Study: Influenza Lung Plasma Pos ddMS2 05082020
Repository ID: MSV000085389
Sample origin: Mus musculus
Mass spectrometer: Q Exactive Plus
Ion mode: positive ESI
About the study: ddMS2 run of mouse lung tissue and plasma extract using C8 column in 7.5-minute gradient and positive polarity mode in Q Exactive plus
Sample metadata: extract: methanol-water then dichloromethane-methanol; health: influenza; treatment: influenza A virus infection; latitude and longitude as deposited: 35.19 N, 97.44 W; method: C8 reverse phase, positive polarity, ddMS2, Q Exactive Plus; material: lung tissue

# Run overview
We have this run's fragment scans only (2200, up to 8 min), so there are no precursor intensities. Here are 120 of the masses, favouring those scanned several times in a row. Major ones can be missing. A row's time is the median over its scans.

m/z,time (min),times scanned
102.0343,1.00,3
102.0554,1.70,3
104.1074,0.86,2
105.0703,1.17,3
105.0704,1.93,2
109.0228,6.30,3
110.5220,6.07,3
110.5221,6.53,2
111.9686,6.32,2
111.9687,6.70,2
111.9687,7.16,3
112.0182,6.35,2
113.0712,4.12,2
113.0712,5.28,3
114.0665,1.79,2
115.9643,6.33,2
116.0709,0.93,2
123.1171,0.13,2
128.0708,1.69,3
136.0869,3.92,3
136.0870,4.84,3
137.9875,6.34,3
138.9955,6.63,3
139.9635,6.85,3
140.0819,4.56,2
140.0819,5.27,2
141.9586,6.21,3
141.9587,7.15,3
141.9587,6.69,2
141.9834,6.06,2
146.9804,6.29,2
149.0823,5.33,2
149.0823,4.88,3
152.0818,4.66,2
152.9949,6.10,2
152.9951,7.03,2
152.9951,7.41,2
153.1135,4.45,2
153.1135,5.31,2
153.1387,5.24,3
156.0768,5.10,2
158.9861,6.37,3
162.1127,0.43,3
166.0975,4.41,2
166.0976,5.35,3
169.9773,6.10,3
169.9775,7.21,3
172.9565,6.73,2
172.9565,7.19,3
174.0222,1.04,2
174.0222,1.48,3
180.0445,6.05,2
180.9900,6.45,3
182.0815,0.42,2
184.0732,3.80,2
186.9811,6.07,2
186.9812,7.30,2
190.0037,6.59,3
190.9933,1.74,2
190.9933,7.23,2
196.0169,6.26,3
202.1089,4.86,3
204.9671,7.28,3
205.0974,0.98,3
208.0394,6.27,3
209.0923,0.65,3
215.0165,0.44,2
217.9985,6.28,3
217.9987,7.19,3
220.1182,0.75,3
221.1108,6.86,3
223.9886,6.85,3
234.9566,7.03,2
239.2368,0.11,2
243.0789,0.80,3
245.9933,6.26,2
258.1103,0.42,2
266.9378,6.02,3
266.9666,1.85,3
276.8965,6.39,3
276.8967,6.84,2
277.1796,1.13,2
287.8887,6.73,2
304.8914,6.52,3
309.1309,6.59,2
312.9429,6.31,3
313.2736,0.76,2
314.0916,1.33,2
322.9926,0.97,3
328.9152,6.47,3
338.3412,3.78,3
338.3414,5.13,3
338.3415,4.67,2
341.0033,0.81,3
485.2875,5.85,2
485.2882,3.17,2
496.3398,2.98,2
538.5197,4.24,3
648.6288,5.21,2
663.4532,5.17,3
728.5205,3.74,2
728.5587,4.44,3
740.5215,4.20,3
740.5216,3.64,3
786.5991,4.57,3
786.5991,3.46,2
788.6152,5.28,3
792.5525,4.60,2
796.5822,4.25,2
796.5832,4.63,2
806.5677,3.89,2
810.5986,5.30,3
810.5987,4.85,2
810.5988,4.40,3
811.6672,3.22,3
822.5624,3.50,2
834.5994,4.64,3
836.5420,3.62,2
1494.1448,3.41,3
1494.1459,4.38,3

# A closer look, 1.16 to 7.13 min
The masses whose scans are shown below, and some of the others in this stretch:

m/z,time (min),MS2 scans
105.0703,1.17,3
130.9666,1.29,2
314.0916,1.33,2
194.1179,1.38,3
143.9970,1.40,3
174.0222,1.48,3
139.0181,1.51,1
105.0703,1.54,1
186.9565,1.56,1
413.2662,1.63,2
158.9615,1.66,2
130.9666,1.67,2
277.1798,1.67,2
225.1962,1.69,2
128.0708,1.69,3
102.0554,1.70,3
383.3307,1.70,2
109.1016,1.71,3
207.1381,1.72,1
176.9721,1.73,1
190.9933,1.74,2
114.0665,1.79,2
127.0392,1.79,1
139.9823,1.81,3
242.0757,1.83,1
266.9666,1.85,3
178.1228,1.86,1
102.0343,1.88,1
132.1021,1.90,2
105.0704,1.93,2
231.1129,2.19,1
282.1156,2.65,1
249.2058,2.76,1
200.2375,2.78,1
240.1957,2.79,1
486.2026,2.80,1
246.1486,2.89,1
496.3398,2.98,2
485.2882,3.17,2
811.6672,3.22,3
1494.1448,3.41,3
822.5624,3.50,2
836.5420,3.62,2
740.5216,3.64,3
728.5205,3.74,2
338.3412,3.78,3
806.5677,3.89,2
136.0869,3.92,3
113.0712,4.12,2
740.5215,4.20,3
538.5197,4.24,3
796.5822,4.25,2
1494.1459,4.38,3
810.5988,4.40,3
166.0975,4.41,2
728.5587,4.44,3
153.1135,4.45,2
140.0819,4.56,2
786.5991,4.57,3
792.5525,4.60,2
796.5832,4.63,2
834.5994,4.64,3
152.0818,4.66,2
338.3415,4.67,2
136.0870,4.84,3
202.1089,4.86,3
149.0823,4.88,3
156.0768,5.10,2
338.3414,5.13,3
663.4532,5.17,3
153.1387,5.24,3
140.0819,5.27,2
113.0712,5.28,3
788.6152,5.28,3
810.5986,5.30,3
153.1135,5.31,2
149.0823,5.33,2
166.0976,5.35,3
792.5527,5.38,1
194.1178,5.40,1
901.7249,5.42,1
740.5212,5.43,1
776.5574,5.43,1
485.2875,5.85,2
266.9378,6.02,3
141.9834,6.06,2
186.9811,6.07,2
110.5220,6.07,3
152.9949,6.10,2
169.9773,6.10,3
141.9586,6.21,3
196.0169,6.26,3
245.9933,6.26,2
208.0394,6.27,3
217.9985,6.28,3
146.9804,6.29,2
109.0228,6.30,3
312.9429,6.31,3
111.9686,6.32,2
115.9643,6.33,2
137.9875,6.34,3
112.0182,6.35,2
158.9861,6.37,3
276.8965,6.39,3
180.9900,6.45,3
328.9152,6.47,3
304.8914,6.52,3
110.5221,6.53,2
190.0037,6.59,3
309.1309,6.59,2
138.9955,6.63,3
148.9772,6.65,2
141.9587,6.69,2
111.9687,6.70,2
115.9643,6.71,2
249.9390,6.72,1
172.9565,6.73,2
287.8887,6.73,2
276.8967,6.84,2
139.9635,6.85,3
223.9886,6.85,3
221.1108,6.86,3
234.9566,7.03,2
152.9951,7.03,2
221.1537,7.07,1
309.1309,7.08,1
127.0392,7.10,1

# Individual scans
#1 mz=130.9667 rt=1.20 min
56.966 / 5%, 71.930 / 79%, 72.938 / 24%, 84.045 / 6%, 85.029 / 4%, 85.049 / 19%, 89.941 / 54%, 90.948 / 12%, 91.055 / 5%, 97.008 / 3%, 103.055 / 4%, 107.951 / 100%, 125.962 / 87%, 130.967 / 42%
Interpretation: Likely inorganic or metal-containing ion. Confidence 0.80.

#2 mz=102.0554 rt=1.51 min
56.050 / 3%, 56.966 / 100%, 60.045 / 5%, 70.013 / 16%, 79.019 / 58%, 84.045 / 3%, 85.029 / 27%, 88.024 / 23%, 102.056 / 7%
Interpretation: Tentative composition C4H8NO2+. Much of the strong signal is not assigned to this ion.

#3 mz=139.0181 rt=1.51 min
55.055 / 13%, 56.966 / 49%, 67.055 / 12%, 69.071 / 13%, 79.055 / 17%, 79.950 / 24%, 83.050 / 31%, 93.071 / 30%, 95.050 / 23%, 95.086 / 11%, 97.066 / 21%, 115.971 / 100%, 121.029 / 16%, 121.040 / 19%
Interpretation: Low-mass fragments fit 55.055 C4H7+. Formula: undetermined. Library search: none.

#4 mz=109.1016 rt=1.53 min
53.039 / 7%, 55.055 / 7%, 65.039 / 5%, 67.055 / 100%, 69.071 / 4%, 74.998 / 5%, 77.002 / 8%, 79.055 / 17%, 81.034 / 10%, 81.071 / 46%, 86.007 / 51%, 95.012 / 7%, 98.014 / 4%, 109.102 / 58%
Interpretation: Tentative composition C8H13+. Confidence 0.63.
Peaks:
  109.102 C8H13+ precursor
  81.071 C6H9+ loss of C2H4
  79.055 C6H7+ loss of C2H6
  69.071 C5H9+ loss of C3H4
  67.055 C5H7+ loss of C3H6
  65.039 C5H5+ loss of C3H8
  55.055 C4H7+ loss of C4H6
  53.039 C4H5+ loss of C4H8

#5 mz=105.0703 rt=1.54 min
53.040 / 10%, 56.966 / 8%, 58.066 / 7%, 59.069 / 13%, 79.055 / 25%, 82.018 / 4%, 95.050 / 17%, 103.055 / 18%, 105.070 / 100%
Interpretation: The ion is C8H9+.

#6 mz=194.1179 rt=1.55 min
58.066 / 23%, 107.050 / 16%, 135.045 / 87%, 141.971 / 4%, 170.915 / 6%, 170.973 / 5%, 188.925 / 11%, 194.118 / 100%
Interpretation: Ion C11H16NO2+, likely [M]+ of C11H16NO2; structure open. Confidence 0.86.
Peaks:
  194.118 C11H16NO2+ precursor
  135.045 C8H7O2+ loss of C3H9N
  107.050 C7H7O+ loss of C4H9NO
  58.066 C3H8N+ loss of C8H8O2
Ranked candidates for C11H16NO2 [M]+:
  (4-carboxyphenyl)methyl-trimethylazanium, C[N+](C)(C)Cc1ccc(C(=O)O)cc1, p=0.57
  (3-carboxyphenyl)methyl-trimethylazanium, C[N+](C)(C)Cc1cccc(C(=O)O)c1, p=0.06
  other, p=0.37

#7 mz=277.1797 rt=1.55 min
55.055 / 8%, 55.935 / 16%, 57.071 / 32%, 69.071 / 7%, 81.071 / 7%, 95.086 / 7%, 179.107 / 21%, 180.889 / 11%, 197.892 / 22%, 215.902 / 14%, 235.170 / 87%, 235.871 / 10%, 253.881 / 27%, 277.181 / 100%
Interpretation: Tentative composition C17H25O3+. Confidence 0.64.
Peaks:
  277.181 C17H25O3+ precursor
  235.170 C15H23O2+ loss of C2H2O
  179.107 C11H15O2+ loss of C6H10O
  95.086 C7H11+ loss of C10H14O3
  81.071 C6H9+ loss of C11H16O3
  69.071 C5H9+
  57.071 C4H9+
  55.055 C4H7+
Ranked candidates for C17H24O3 [M+H]+:
  (2,6-ditert-butyl-4-formylphenyl) acetate, CC(=O)Oc1c(C(C)(C)C)cc(C=O)cc1C(C)(C)C, p=0.46
  other, p=0.54

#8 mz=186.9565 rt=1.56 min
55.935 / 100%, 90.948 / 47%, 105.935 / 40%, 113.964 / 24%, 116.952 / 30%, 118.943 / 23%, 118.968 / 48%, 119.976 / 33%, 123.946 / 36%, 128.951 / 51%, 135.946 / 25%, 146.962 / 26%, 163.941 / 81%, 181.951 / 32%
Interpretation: Likely inorganic or metal-containing ion. Confidence 0.80.

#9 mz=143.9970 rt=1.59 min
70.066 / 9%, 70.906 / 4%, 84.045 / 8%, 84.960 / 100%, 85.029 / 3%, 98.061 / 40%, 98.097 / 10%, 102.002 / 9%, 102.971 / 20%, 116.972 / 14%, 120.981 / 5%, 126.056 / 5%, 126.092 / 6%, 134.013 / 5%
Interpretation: Reads as calcium adduct ion (CaC4H5N2Na+). This scan alone may not settle the call. Confidence 0.78.

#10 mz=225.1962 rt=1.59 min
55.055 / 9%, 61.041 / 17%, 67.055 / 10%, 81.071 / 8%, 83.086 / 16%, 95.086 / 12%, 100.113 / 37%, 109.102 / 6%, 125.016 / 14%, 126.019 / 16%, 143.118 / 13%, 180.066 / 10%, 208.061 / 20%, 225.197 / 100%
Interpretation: Tentatively Dicyclohexylurea, O=C(NC1CCCCC1)NC1CCCCC1 (C13H24N2O, [M+H]+). Confidence 0.52. Class: Organic carbonic acids and derivatives.
Peaks:
  225.197 C13H25N2O+ precursor
  143.118 C7H15N2O+ loss of C6H10
  109.102 C8H13+ loss of C5H12N2O
  100.113 C6H14N+ loss of C7H11NO
  95.086 C7H11+ loss of C6H14N2O
  83.086 C6H11+ loss of C7H14N2O
  81.071 C6H9+ loss of C7H16N2O
  67.055 C5H7+ loss of C8H18N2O
  55.055 C4H7+ loss of C9H18N2O
Ranked candidates for C13H24N2O [M+H]+:
  Dicyclohexylurea, O=C(NC1CCCCC1)NC1CCCCC1, p=0.52
  other, p=0.48

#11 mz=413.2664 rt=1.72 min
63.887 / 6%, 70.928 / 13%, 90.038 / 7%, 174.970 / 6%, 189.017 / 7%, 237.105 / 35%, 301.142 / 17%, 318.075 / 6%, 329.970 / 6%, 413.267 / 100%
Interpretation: Tentative composition C24H38NaO4+. This scan alone may not settle the call.

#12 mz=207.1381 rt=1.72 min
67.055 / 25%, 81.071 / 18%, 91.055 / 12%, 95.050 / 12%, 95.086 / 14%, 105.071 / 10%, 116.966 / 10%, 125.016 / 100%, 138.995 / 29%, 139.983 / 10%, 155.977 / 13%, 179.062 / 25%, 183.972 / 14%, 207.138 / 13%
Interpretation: Tentative composition C13H19O2+. The call may need more than this one scan. Much of the strong signal is not assigned to this ion.

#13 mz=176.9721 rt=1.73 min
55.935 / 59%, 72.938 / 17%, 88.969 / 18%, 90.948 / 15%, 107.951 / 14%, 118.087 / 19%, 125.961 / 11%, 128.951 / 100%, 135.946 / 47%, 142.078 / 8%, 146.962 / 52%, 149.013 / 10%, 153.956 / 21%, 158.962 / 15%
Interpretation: Likely inorganic or metal-containing ion. Confidence 0.80.

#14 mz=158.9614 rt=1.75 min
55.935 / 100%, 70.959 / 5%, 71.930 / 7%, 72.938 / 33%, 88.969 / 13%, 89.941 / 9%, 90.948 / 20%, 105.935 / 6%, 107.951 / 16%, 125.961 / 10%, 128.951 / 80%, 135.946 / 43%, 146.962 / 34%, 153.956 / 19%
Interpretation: Likely salt cluster ion. Confidence 0.80.

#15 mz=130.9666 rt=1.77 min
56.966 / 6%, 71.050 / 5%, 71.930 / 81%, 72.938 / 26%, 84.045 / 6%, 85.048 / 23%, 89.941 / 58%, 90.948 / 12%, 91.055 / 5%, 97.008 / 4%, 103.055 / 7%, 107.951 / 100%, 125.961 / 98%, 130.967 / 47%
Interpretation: Likely inorganic or metal-containing ion. Confidence 0.80.

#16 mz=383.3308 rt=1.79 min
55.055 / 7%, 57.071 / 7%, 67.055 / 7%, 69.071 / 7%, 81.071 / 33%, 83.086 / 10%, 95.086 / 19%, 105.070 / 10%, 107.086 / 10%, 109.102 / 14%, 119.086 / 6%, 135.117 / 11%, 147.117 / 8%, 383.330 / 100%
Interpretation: Low-mass fragments fit 147.117 C11H15+, 135.117 C10H15+, 119.086 C9H11+, 109.102 C8H13+, 107.086 C8H11+, 105.070 C8H9+, 95.086 C7H11+, 83.086 C6H11+, 81.071 C6H9+, 69.071 C5H9+, 67.055 C5H7+, 57.071 C4H9+, 55.055 C4H7+. Formula: undetermined. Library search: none.

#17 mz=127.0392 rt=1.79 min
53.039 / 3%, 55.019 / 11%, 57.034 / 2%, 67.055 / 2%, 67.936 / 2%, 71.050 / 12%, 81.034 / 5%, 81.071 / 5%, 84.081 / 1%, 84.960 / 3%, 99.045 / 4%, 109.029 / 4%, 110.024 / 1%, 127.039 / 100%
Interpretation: Losses from the precursor: H2O to 109.029, CO to 99.045, CH2O2 to 81.034, C2H2O3 to 53.039. Low-mass fragments fit 99.045 C5H7O2+, 81.034 C5H5O+, 71.050 C4H7O+, 67.055 C5H7+, 57.034 C3H5O+, 55.019 C3H3O+, 53.039 C4H5+. Formula: undetermined. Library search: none.

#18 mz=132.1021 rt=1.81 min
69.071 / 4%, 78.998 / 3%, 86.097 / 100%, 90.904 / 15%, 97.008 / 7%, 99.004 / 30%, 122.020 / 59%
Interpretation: Ion C6H14NO2+, likely [M+H]+ of C6H13NO2; structure open. Much of the strong signal is not assigned to this ion.

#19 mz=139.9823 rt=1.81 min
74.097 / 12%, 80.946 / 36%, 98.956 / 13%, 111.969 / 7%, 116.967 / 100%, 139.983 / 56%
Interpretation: Likely inorganic or metal-containing ion. Confidence 0.80.

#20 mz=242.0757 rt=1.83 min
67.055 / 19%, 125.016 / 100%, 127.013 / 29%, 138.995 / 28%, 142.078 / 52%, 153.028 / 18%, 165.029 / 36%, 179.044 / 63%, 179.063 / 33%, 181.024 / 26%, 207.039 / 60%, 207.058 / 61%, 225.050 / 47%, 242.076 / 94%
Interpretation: Losses from the precursor: NH3 to 225.050, H2O + NH3 to 207.039. Formula: undetermined. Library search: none.

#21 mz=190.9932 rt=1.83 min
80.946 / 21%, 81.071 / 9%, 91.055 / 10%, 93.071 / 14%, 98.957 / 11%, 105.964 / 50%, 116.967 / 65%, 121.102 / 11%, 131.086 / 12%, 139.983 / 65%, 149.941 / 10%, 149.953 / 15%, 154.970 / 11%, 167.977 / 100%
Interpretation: Likely inorganic or metal-containing ion. This scan alone may not settle the call. Confidence 0.78.

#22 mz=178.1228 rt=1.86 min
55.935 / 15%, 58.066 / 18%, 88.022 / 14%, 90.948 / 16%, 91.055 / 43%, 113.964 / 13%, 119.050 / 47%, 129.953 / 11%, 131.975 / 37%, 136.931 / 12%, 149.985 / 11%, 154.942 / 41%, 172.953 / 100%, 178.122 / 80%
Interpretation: The ion is C11H16NO+. This scan alone may not settle the call. Much of the strong signal is not assigned to this ion.

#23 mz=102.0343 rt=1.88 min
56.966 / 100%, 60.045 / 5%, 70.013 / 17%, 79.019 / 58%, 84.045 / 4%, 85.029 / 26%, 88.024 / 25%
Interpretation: Formula: undetermined. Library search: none.

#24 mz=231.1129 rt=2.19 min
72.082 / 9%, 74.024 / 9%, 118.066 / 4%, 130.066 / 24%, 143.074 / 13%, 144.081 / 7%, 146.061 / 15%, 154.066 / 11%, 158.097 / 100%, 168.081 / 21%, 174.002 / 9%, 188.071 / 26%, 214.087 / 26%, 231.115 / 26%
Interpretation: C13H14N2O2, seen as [M+H]+. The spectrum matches Tetrahydroharman-3-carboxylic acid, CC1NC(C(=O)O)Cc2c1[nH]c1ccccc21 (MSI level 2).
Peaks:
  231.115 C13H15N2O2+ precursor
  214.087 C13H12NO2+ loss of NH3
  188.071 C11H10NO2+ loss of C2H5N
  168.081 C12H10N+ loss of CH5NO2
  158.097 C11H12N+ loss of C2H3NO2
  154.066 C11H8N+ loss of C2H7NO2
  146.061 C9H8NO+ loss of C4H7NO
  144.081 C10H10N+ loss of C3H5NO2
  143.074 C10H9N+•
  130.066 C9H8N+ indolylmethyl (quinolinium)
  118.066 C8H8N+ loss of C5H7NO2
  74.024 C2H4NO2+ loss of C11H11N

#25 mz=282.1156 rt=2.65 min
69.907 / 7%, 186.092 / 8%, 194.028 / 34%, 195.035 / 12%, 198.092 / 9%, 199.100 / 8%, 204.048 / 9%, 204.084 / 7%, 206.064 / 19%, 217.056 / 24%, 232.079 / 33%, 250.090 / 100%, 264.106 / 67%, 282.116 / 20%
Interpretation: Tentative composition C14H20NO3S+. Confidence 0.54.
Peaks:
  282.116 C14H20NO3S+ precursor
  264.106 C14H18NO2S+ loss of H2O
  250.090 C13H16NO2S+ loss of CH4O
  232.079 C13H14NOS+
  217.056 C12H11NOS+•
  206.064 C11H12NOS+ loss of C3H8O2
  204.084 C12H14NS+ loss of C2H6O3
  204.048 C11H10NOS+
  198.092 C13H12NO+
  195.035 C9H9NO2S+•
  194.028 C9H8NO2S+ loss of C5H12O
  186.092 C12H12NO+

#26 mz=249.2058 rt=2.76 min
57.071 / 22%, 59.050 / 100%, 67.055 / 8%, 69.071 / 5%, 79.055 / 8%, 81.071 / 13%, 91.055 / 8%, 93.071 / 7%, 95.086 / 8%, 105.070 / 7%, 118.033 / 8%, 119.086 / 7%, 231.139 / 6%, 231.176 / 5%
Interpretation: Ion C13H29O4+, likely [M+H]+ of C13H28O4; structure open. Confidence 0.95. Class: Organooxygen compounds.
Peaks:
  119.086 C9H11+
  105.070 C8H9+
  95.086 C7H11+
  93.071 C7H9+
  91.055 C7H7+
  81.071 C6H9+
  79.055 C6H7+
  69.071 C5H9+
  67.055 C5H7+
  59.050 C3H7O+ loss of C10H22O3
  57.071 C4H9+ loss of C9H20O4
Ranked candidates for C13H28O4 [M+H]+:
  2-[2-(2-butoxypropoxy)propoxy]propan-1-ol, CCCCOC(C)COC(C)COC(C)CO, p=0.06
  3-[3-(3-butoxypropoxy)propoxy]propan-1-ol, CCCCOCCCOCCCOCCCO, p=0.06
  other, p=0.88

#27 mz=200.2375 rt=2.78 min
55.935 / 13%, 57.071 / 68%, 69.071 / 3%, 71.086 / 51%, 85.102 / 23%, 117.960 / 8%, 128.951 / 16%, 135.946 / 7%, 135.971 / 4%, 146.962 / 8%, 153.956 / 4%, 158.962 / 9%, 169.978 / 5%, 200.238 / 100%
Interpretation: The ion is C13H30N+. Confidence 0.96. Class: Organonitrogen compounds. This scan alone may not settle the call.
Peaks:
  200.238 C13H30N+ precursor
  85.102 C6H13+ loss of C7H17N
  71.086 C5H11+ loss of C8H19N
  69.071 C5H9+
  57.071 C4H9+ loss of C9H21N

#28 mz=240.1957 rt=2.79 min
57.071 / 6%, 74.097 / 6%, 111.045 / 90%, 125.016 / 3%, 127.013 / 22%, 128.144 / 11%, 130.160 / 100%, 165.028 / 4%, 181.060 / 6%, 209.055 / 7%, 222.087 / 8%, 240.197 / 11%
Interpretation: Ion C14H26NO2+, likely [M+H]+ of C14H25NO2; structure open. Confidence 0.83.
Peaks:
  240.197 C14H26NO2+ precursor
  130.160 C8H20N+ loss of C6H6O2
  128.144 C8H18N+ loss of C6H8O2
  111.045 C6H7O2+ loss of C8H19N
  74.097 C4H12N+ loss of C10H14O2
  57.071 C4H9+ loss of C10H17NO2
Ranked candidates for C14H25NO2 [M+H]+:
  [5-[(dibutylamino)methyl]furan-2-yl]methanol, CCCCN(CCCC)Cc1ccc(CO)o1, p=0.11
  other, p=0.89

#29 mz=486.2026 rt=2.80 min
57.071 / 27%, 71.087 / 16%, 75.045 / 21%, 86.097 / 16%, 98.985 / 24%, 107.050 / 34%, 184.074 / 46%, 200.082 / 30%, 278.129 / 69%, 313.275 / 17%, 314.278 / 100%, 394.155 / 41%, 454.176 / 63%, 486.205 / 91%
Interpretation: Reads as calcium adduct ion (CaC18H39N2O8Cl+). Confidence 0.51.

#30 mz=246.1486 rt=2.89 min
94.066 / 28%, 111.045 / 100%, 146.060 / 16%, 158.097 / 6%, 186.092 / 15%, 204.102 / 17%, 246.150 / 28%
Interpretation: Ion C15H20NO2+, likely [M+H]+ of C15H19NO2; structure open. Confidence 0.82.
Peaks:
  246.150 C15H20NO2+ precursor
  204.102 C12H14NO2+ loss of C3H6
  186.092 C12H12NO+ loss of C3H8O
  158.097 C11H12N+ loss of C4H8O2
  146.060 C9H8NO+ loss of C6H12O
  111.045 C6H7O2+ loss of C9H13N
  94.066 C6H8N+ loss of C9H12O2

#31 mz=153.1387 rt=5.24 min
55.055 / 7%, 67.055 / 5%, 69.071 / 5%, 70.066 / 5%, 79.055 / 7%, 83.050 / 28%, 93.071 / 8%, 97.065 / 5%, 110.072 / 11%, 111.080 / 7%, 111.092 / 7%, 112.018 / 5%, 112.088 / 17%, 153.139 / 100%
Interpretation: Tentative composition C9H17N2+. This scan alone may not settle the call.

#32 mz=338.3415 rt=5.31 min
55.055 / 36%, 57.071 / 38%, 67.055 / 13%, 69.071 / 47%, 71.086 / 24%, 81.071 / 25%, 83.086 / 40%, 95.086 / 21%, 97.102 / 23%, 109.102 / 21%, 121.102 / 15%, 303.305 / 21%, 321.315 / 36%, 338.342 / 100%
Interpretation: Ion C22H44NO+, likely [M+H]+ of C22H43NO; structure open. Confidence 0.90. Class: Fatty Acyls. This scan alone may not settle the call.
Peaks:
  338.342 C22H44NO+ precursor
  303.305 C22H39+ loss of H2O + NH3
  121.102 C9H13+
  109.102 C8H13+
  97.102 C7H13+
  95.086 C7H11+
  83.086 C6H11+
  81.071 C6H9+
  71.086 C5H11+
  69.071 C5H9+
  67.055 C5H7+
  57.071 C4H9+
  55.055 C4H7+

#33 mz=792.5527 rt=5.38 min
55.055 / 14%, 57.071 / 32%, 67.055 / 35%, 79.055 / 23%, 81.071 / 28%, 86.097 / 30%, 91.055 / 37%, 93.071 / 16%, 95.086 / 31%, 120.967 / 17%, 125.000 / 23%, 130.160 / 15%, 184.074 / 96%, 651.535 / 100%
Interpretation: Tentative composition C45H79NO8P+. Confidence 0.85. Class: Glycerophospholipids.
Peaks:
  184.074 C5H15NO4P+
  130.160 C8H20N+
  125.000 C2H6O4P+
  95.086 C7H11+
  93.071 C7H9+
  91.055 C7H7+
  86.097 C5H12N+
  81.071 C6H9+
  79.055 C6H7+
  67.055 C5H7+
  57.071 C4H9+
  55.055 C4H7+

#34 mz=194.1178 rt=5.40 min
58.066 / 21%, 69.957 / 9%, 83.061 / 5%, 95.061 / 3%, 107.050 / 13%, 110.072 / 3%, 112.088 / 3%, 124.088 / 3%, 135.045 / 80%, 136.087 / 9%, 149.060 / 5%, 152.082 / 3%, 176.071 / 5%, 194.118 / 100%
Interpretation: Ion C11H16NO2+, likely [M+H]+ of C11H15NO2; structure open. This scan alone may not settle the call. Confidence 0.84.
Peaks:
  194.118 C11H16NO2+ precursor
  149.060 C9H9O2+ loss of C2H7N
  135.045 C8H7O2+ loss of C3H9N
  107.050 C7H7O+ loss of C4H9NO
  58.066 C3H8N+ loss of C8H8O2

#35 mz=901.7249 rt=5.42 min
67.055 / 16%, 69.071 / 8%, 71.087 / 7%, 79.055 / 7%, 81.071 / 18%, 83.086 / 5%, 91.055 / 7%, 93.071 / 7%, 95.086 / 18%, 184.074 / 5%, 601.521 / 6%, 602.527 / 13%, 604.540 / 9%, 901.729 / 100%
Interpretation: Tentative composition C57H98NaO6+.
Peaks:
  901.729 C57H98NaO6+ precursor
  95.086 C7H11+
  93.071 C7H9+
  91.055 C7H7+
  83.086 C6H11+
  81.071 C6H9+
  79.055 C6H7+
  71.087 C5H11+
  69.071 C5H9+
  67.055 C5H7+

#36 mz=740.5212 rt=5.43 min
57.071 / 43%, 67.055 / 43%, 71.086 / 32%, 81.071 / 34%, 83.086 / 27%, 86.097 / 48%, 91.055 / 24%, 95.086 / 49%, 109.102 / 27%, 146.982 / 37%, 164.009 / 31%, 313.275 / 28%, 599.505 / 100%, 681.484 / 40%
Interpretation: Probably PE 36:4, C41H74NO8P, as [M+H]+. Confidence 0.76.
Peaks:
  599.505 C39H67O4+ loss of C2H8NO4P
  313.275 C19H37O3+
  109.102 C8H13+
  95.086 C7H11+
  91.055 C7H7+
  86.097 C5H12N+
  83.086 C6H11+
  81.071 C6H9+
  71.086 C5H11+
  67.055 C5H7+
  57.071 C4H9+

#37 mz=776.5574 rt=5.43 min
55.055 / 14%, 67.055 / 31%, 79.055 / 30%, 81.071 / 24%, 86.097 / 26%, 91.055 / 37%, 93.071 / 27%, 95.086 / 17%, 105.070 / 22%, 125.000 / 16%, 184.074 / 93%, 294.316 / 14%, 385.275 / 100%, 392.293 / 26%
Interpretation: Tentative composition C45H79NO7P+. Confidence 0.85. Class: Glycerophospholipids.
Peaks:
  392.293 C20H43NO4P+
  294.316 C20H40N+
  184.074 C5H15NO4P+
  125.000 C2H6O4P+
  105.070 C8H9+
  95.086 C7H11+
  93.071 C7H9+
  91.055 C7H7+
  86.097 C5H12N+
  81.071 C6H9+
  79.055 C6H7+
  67.055 C5H7+
  55.055 C4H7+

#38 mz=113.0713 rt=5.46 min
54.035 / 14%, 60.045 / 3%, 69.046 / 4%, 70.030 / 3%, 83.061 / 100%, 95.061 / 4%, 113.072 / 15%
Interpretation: Ion C5H9N2O+, likely [M+H]+ of C5H8N2O; structure open. Confidence 0.85.
Peaks:
  113.072 C5H9N2O+ precursor
  83.061 C4H7N2+ loss of CH2O
  69.046 C3H5N2+ loss of C2H4O
  54.035 C3H4N+ loss of C2H5NO

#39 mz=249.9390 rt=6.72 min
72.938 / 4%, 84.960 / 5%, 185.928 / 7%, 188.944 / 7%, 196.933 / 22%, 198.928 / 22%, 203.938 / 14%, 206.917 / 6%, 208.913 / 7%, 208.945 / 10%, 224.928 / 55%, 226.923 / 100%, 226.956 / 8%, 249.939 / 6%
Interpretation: Likely inorganic or metal-containing ion. Confidence 0.80.

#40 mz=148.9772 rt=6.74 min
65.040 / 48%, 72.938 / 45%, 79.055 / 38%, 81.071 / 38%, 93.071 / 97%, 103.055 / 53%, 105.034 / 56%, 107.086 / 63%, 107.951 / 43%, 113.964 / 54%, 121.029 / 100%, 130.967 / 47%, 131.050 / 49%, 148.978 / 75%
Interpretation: Likely inorganic or metal-containing ion. This scan alone may not settle the call. Confidence 0.78.

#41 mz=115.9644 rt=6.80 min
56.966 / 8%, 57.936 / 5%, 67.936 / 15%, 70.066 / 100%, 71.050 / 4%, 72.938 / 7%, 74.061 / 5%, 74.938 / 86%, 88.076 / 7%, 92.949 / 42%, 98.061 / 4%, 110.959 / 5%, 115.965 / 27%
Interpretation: Reads as nickel adduct ion (NiC2H4NO+). Confidence 0.82.

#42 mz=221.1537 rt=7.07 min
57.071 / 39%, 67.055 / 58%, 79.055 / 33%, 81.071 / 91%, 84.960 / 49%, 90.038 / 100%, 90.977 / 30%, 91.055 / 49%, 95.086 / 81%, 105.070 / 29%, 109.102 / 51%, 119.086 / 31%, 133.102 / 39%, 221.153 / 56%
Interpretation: The ion is C14H21O2+. Confidence 1.00.
Peaks:
  221.153 C14H21O2+ precursor
  133.102 C10H13+ loss of C4H8O2
  119.086 C9H11+ loss of C5H10O2
  109.102 C8H13+ loss of C6H8O2
  105.070 C8H9+ loss of C6H12O2
  95.086 C7H11+ loss of C7H10O2
  91.055 C7H7+ loss of C7H14O2
  81.071 C6H9+ loss of C8H12O2
  79.055 C6H7+ loss of C8H14O2
  67.055 C5H7+ loss of C9H14O2
  57.071 C4H9+ loss of C10H12O2

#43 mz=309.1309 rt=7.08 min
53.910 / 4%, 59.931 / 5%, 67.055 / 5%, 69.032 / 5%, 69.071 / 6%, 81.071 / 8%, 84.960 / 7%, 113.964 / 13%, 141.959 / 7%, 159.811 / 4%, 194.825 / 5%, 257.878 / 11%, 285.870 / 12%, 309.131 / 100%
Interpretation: The ion is C14H22NaO6+. This ion alone may not settle the call.

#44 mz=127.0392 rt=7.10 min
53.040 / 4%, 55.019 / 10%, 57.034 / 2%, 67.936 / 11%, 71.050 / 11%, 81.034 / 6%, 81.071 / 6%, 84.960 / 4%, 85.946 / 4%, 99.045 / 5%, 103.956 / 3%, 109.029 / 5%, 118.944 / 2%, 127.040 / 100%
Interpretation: Losses from the precursor: H2O to 109.029, CO to 99.045, CH2O2 to 81.034, C2H2O3 to 53.040. Low-mass fragments fit 109.029 C6H5O2+, 99.045 C5H7O2+, 81.034 C5H5O+, 71.050 C4H7O+, 57.034 C3H5O+, 55.019 C3H3O+, 53.040 C4H5+. Formula: undetermined. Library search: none.

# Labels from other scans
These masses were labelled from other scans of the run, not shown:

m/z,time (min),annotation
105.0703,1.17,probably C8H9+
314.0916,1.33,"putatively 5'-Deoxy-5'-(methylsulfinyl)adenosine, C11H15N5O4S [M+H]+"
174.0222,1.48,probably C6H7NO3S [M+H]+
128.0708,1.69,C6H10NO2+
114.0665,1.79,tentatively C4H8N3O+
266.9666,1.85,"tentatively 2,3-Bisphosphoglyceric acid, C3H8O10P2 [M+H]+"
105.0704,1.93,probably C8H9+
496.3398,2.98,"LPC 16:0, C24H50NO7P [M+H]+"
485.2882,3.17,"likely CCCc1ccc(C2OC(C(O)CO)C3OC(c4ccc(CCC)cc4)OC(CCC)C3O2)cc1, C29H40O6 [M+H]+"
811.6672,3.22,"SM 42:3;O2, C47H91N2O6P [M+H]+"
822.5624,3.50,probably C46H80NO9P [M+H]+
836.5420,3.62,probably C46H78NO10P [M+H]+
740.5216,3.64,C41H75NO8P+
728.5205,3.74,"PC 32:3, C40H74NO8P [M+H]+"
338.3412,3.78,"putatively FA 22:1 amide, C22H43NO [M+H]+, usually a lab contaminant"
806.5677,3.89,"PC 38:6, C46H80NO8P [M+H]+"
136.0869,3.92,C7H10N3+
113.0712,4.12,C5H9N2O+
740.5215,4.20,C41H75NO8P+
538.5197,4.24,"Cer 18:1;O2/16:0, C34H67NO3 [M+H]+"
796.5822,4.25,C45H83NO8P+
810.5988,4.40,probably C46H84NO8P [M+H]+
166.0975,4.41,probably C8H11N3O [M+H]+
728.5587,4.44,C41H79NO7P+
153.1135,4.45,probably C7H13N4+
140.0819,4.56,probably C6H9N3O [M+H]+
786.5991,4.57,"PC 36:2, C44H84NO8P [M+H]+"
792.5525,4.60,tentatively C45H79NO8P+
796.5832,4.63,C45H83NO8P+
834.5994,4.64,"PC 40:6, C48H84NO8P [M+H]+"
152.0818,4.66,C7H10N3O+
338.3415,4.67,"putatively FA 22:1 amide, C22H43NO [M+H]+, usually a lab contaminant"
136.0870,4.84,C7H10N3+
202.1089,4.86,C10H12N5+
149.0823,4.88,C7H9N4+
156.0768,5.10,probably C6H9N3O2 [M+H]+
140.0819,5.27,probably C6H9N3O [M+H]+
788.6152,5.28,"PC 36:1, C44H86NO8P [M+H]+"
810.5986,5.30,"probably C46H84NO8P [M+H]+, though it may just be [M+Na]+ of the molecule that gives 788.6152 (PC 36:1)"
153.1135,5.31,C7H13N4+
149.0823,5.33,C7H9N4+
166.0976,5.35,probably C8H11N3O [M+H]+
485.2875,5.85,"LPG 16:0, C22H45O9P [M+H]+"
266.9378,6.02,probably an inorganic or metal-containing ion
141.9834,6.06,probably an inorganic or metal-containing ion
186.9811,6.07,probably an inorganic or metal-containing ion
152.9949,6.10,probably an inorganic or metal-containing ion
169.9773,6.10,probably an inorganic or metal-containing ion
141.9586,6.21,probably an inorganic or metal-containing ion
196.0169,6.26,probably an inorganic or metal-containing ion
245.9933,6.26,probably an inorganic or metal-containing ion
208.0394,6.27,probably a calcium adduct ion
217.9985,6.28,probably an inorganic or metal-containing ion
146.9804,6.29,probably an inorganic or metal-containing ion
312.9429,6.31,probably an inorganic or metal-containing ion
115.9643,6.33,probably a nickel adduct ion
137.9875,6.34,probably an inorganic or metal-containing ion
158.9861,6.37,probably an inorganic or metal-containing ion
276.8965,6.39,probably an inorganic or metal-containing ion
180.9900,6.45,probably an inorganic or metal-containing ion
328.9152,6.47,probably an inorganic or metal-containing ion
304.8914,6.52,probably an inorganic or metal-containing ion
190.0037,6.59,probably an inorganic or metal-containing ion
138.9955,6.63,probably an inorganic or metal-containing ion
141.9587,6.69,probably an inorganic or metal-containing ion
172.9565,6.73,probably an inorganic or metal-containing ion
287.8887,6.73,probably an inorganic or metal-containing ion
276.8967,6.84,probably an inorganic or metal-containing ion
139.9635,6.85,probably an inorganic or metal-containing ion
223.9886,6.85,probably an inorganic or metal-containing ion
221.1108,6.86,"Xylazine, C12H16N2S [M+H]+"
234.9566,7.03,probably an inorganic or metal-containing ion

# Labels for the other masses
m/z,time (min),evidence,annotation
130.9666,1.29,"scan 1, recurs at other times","probably an inorganic or metal-containing ion (perhaps background, or a peak's tail)"
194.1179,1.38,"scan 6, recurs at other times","probably C11H16NO2 [M]+ (perhaps background, or a peak's tail)"
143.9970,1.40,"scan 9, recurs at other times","probably a calcium adduct ion (perhaps background, or a peak's tail)"
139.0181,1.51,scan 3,no label
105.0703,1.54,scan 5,probably C8H9+
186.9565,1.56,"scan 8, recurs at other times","probably an inorganic or metal-containing ion (perhaps background, or a peak's tail)"
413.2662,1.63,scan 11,tentatively C24H38NaO4+
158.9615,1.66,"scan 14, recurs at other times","probably a salt cluster ion (perhaps background, or a peak's tail)"
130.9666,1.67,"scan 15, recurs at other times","probably an inorganic or metal-containing ion (perhaps background, or a peak's tail)"
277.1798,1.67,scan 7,tentatively C17H25O3+
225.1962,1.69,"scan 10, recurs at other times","tentatively Dicyclohexylurea, C13H24N2O [M+H]+, usually a lab contaminant (perhaps background, or a peak's tail)"
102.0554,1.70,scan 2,tentatively C4H8NO2+ (the spectrum may be mixed)
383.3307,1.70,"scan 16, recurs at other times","no label (perhaps background, or a peak's tail)"
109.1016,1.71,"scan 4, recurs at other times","tentatively C8H13+ (perhaps background, or a peak's tail)"
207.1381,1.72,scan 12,tentatively C13H19O2+ (the spectrum may be mixed)
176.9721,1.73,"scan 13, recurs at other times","probably an inorganic or metal-containing ion (perhaps background, or a peak's tail)"
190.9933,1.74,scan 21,probably an inorganic or metal-containing ion
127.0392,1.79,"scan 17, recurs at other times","no label (perhaps background, or a peak's tail)"
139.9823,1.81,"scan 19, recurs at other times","probably an inorganic or metal-containing ion (perhaps background, or a peak's tail)"
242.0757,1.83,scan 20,no label
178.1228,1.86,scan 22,probably C11H16NO+ (the spectrum may be mixed)
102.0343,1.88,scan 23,no label
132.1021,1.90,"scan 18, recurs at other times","probably C6H13NO2 [M+H]+ (the spectrum may be mixed) (perhaps background, or a peak's tail)"
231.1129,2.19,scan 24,"putatively Tetrahydroharman-3-carboxylic acid, C13H14N2O2 [M+H]+"
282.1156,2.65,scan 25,tentatively C14H20NO3S+
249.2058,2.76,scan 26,probably C13H28O4 [M+H]+
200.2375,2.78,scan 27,probably C13H30N+
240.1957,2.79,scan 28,probably C14H25NO2 [M+H]+
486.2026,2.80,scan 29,probably a calcium adduct ion
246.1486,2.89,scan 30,probably C15H19NO2 [M+H]+
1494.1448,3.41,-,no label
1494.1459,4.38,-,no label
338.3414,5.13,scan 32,probably C22H43NO [M+H]+
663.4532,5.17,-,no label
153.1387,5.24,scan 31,tentatively C9H17N2+
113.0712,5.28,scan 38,probably C5H8N2O [M+H]+
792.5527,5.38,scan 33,tentatively C45H79NO8P+
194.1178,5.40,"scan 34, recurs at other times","probably C11H15NO2 [M+H]+ (perhaps background, or a peak's tail)"
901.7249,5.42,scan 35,tentatively C57H98NaO6+
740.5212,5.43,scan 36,"likely PE 36:4, C41H74NO8P [M+H]+"
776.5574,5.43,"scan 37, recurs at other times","tentatively C45H79NO7P+ (perhaps background, or a peak's tail)"
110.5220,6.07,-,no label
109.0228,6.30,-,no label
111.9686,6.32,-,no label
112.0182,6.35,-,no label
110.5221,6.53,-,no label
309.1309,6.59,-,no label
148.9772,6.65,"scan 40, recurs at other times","probably an inorganic or metal-containing ion (perhaps background, or a peak's tail)"
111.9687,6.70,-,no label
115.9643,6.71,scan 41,probably a nickel adduct ion
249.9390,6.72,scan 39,probably an inorganic or metal-containing ion
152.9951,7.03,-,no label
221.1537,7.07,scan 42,C14H21O2+
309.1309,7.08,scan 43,probably C14H22NaO6+
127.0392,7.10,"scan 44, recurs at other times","no label (perhaps background, or a peak's tail)"